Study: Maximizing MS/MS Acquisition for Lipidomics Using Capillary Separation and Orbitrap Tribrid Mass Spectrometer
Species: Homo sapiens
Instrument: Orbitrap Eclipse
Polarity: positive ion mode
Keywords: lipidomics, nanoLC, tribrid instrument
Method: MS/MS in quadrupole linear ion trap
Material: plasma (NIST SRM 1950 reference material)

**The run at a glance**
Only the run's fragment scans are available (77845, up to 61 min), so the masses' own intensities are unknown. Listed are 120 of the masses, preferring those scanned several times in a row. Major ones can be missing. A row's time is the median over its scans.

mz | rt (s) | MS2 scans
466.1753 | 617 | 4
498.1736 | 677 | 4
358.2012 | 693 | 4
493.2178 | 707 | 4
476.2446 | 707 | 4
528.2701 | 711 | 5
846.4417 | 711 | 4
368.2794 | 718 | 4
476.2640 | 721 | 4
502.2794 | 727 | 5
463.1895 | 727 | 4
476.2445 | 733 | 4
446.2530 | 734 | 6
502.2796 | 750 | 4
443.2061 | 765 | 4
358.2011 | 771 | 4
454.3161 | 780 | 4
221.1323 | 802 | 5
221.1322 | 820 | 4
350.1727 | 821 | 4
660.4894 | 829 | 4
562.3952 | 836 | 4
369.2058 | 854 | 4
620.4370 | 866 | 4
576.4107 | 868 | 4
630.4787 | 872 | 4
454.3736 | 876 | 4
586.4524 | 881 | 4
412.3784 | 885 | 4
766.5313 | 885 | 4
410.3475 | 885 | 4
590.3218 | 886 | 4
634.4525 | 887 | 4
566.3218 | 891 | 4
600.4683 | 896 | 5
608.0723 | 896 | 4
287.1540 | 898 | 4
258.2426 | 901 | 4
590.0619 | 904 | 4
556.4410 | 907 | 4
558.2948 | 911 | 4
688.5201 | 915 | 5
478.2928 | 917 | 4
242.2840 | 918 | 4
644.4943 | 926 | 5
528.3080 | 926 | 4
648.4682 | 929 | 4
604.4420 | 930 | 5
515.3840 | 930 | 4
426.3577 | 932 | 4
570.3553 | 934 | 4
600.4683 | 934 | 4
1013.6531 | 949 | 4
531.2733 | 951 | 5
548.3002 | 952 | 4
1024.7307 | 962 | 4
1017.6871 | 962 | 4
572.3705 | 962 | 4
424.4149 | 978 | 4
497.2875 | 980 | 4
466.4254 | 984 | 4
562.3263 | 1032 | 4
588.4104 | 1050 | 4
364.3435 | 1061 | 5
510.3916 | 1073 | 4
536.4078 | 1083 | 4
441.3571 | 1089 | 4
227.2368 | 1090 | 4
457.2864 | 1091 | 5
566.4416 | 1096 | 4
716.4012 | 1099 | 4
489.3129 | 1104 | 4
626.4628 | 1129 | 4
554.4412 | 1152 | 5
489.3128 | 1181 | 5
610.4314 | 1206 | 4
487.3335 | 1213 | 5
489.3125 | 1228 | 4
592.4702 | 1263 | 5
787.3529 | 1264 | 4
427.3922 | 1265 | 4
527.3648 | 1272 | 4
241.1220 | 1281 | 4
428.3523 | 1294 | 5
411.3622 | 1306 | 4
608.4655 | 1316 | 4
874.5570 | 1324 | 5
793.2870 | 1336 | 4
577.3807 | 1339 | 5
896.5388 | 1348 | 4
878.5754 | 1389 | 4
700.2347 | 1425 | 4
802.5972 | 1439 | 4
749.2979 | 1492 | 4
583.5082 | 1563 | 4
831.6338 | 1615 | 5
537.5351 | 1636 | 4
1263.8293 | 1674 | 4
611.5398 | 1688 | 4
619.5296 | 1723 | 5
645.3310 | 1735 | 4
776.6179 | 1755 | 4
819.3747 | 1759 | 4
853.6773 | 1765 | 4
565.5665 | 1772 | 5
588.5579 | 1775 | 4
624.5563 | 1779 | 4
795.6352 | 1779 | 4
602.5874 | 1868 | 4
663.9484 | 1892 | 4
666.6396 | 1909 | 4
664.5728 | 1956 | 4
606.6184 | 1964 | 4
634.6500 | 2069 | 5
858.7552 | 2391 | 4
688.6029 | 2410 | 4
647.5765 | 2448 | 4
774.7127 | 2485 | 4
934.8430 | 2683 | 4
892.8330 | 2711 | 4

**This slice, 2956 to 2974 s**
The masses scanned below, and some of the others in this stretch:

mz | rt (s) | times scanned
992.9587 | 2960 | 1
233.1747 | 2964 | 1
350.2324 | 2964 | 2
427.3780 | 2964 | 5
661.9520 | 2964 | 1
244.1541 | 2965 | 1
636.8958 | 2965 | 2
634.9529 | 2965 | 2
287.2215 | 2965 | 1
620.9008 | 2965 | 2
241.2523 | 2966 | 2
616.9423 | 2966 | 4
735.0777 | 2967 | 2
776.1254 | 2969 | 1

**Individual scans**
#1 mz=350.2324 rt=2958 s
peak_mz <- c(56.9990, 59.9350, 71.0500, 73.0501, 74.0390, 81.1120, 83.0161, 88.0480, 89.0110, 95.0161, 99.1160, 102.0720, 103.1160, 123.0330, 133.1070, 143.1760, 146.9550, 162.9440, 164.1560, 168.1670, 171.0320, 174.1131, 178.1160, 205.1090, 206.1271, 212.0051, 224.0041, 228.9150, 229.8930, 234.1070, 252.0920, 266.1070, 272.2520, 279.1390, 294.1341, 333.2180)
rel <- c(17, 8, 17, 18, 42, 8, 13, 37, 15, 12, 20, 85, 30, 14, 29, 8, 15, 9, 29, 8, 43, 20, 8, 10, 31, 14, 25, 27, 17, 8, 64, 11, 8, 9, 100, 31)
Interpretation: Best ion formula, uncertain: C20H32NO4+. Much of the strong signal is not assigned to this ion.

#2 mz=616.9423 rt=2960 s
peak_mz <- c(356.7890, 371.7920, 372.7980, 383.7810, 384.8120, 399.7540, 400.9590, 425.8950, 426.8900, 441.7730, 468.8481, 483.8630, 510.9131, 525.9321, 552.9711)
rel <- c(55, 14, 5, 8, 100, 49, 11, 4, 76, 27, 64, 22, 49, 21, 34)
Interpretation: Reads as inorganic or metal-containing ion. (p = 0.65)

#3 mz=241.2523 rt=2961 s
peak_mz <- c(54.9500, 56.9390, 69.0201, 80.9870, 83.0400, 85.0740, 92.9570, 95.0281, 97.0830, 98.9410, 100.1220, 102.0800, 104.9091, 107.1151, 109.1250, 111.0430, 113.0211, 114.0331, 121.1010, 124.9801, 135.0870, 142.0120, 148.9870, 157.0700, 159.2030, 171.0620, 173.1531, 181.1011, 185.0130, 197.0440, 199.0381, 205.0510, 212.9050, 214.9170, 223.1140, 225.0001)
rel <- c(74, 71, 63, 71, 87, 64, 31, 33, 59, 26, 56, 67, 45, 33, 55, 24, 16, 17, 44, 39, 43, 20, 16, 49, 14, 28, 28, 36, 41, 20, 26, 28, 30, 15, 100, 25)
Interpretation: No confident formula. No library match.

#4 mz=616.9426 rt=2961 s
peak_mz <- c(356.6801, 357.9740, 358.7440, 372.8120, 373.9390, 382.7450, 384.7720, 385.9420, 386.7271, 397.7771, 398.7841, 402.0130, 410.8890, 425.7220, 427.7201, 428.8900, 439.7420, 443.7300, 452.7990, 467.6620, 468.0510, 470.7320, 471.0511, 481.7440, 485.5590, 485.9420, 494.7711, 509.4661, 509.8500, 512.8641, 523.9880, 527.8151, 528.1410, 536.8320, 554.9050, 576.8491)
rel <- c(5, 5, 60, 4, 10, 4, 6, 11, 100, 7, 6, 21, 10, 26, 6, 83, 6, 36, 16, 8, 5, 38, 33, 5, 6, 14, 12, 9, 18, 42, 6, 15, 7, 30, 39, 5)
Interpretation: Reads as inorganic or metal-containing ion. (p = 0.65)

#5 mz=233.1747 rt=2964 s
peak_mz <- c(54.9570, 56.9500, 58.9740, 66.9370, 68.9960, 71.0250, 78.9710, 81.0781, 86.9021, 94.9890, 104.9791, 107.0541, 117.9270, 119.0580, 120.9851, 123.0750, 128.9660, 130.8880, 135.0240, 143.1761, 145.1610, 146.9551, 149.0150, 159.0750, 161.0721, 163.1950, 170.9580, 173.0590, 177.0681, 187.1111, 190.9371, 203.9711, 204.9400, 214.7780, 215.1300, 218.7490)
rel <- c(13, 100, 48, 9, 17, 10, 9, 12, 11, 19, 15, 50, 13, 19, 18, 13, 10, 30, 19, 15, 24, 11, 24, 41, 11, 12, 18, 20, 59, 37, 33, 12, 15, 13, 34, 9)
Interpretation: No confident formula. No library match.

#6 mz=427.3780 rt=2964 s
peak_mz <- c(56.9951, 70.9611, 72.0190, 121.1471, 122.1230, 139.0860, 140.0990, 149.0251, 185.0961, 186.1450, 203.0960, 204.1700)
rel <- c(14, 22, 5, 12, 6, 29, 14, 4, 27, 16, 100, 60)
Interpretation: Ion formula C26H51O4+; adduct and structure open. This scan alone may not settle the call. Much of the strong signal is not assigned to this ion.

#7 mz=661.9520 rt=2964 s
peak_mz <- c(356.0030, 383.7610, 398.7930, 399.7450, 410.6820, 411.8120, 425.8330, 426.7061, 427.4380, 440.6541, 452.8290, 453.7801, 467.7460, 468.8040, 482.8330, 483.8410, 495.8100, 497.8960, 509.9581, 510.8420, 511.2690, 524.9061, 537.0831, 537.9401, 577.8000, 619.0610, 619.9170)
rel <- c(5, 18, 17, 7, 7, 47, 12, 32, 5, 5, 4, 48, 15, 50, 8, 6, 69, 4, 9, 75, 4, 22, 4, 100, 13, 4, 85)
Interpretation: Reads as inorganic or metal-containing ion. (p = 0.65)

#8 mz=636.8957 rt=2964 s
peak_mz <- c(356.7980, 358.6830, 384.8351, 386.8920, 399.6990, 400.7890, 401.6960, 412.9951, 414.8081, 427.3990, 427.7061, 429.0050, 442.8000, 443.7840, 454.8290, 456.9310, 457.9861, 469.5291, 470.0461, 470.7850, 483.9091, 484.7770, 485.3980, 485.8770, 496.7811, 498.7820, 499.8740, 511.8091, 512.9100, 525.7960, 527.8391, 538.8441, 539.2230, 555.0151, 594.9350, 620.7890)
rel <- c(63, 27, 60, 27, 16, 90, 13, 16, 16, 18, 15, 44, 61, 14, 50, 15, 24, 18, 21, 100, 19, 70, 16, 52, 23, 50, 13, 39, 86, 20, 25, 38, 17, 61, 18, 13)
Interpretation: Reads as inorganic or metal-containing ion. (p = 0.65)

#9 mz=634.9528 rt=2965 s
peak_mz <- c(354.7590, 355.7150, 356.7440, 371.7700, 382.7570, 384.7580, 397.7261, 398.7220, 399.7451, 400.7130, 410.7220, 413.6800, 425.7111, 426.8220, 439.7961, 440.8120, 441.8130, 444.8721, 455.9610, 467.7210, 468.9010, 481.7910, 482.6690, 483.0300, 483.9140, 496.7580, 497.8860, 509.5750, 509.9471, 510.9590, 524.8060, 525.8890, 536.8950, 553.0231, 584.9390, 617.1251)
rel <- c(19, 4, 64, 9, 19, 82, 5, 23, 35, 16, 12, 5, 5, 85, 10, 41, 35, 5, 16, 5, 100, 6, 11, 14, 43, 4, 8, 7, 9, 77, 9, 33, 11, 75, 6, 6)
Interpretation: Reads as inorganic or metal-containing ion. (p = 0.65)

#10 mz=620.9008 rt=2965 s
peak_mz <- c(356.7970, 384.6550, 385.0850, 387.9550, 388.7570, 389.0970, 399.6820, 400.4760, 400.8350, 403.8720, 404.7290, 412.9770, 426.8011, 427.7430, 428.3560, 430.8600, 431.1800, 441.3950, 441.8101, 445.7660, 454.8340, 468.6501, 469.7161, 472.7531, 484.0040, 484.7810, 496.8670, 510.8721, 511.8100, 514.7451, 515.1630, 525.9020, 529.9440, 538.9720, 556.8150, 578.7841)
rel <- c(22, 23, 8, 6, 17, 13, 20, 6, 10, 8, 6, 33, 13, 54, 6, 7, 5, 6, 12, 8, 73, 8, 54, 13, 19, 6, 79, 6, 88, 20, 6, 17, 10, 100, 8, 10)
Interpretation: Reads as inorganic or metal-containing ion. (p = 0.65)

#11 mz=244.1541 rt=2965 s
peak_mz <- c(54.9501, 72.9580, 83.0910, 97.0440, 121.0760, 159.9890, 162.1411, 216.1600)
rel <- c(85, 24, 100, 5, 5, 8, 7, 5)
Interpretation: Ion formula C12H22NO4+; adduct and structure open. This scan alone may not settle the call. Much of the strong signal is not assigned to this ion.

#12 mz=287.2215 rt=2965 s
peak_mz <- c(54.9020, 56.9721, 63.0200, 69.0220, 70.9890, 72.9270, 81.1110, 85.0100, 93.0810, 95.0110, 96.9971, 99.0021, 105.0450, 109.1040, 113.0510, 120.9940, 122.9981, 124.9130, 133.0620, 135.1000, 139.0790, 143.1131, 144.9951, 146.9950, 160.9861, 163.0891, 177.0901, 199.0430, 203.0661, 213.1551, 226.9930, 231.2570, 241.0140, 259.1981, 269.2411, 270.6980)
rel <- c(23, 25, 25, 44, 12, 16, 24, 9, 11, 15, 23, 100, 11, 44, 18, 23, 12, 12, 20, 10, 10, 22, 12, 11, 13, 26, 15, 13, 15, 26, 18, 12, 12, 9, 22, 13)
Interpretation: Best ion formula, uncertain: C16H31O4+. This scan alone may not settle the call. Much of the strong signal is not assigned to this ion.

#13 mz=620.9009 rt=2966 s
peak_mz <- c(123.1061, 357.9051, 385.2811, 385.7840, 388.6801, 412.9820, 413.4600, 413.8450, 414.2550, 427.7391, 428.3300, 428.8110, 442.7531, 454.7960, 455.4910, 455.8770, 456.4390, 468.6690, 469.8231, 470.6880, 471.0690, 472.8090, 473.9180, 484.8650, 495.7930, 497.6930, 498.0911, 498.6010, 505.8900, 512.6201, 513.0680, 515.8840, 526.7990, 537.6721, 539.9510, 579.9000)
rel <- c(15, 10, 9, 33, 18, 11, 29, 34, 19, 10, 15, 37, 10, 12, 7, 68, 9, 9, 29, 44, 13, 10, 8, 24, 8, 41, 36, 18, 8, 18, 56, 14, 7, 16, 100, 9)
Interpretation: Reads as inorganic or metal-containing ion. (p = 0.65)

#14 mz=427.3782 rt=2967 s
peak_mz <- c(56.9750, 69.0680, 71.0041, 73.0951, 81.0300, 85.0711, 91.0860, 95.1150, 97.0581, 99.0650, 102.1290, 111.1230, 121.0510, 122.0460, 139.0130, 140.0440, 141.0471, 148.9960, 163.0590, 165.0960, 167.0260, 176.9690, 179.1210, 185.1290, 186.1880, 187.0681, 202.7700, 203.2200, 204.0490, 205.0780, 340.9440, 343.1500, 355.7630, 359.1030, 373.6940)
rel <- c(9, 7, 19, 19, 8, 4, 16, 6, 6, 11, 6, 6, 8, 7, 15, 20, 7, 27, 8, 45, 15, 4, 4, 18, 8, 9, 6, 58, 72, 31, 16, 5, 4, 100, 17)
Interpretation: Ion formula C26H51O4+; adduct and structure open. This scan alone may not settle the call. Much of the strong signal is not assigned to this ion.

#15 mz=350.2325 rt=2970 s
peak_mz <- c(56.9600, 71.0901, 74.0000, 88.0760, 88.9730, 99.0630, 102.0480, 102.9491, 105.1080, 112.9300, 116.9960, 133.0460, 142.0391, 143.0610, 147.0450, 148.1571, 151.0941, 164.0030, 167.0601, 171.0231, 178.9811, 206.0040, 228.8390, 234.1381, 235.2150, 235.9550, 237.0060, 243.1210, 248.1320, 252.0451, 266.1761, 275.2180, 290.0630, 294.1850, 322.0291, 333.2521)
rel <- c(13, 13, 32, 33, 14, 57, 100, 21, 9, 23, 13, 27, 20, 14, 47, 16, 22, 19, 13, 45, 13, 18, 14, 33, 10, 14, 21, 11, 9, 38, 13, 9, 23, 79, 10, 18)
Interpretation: Best ion formula, uncertain: C20H32NO4+.

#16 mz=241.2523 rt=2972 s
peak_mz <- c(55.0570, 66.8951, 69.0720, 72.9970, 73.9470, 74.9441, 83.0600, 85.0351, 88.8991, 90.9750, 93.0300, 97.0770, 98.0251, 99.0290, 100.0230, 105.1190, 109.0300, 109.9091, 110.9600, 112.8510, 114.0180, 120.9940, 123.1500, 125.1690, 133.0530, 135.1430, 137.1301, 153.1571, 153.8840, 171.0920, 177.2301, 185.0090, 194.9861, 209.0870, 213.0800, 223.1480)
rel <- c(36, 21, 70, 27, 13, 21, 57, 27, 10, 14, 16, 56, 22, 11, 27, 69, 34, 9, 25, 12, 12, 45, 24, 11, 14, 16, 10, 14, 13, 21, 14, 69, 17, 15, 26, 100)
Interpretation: No confident formula. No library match.

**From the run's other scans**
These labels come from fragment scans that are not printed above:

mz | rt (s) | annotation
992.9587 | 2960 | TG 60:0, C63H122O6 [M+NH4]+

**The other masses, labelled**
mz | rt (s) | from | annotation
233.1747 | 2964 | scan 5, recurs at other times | no label (perhaps background, or a peak's tail)
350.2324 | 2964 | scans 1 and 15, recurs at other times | tentatively C20H32NO4+ (the spectrum may be mixed) (perhaps background, or a peak's tail)
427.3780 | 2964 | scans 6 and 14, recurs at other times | probably C26H51O4+ (the spectrum may be mixed) (perhaps background, or a peak's tail)
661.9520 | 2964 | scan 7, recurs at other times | probably an inorganic or metal-containing ion (perhaps background, or a peak's tail)
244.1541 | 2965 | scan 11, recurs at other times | probably C12H22NO4+ (the spectrum may be mixed) (perhaps background, or a peak's tail)
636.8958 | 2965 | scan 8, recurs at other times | probably an inorganic or metal-containing ion (perhaps background, or a peak's tail)
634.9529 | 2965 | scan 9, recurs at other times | probably an inorganic or metal-containing ion (perhaps background, or a peak's tail)
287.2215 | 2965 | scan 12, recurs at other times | tentatively C16H31O4+ (the spectrum may be mixed) (perhaps background, or a peak's tail)
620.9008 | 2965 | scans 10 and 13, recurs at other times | probably an inorganic or metal-containing ion (perhaps background, or a peak's tail)
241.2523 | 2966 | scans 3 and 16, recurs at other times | no label (perhaps background, or a peak's tail)
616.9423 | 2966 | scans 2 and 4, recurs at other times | probably an inorganic or metal-containing ion (perhaps background, or a peak's tail)
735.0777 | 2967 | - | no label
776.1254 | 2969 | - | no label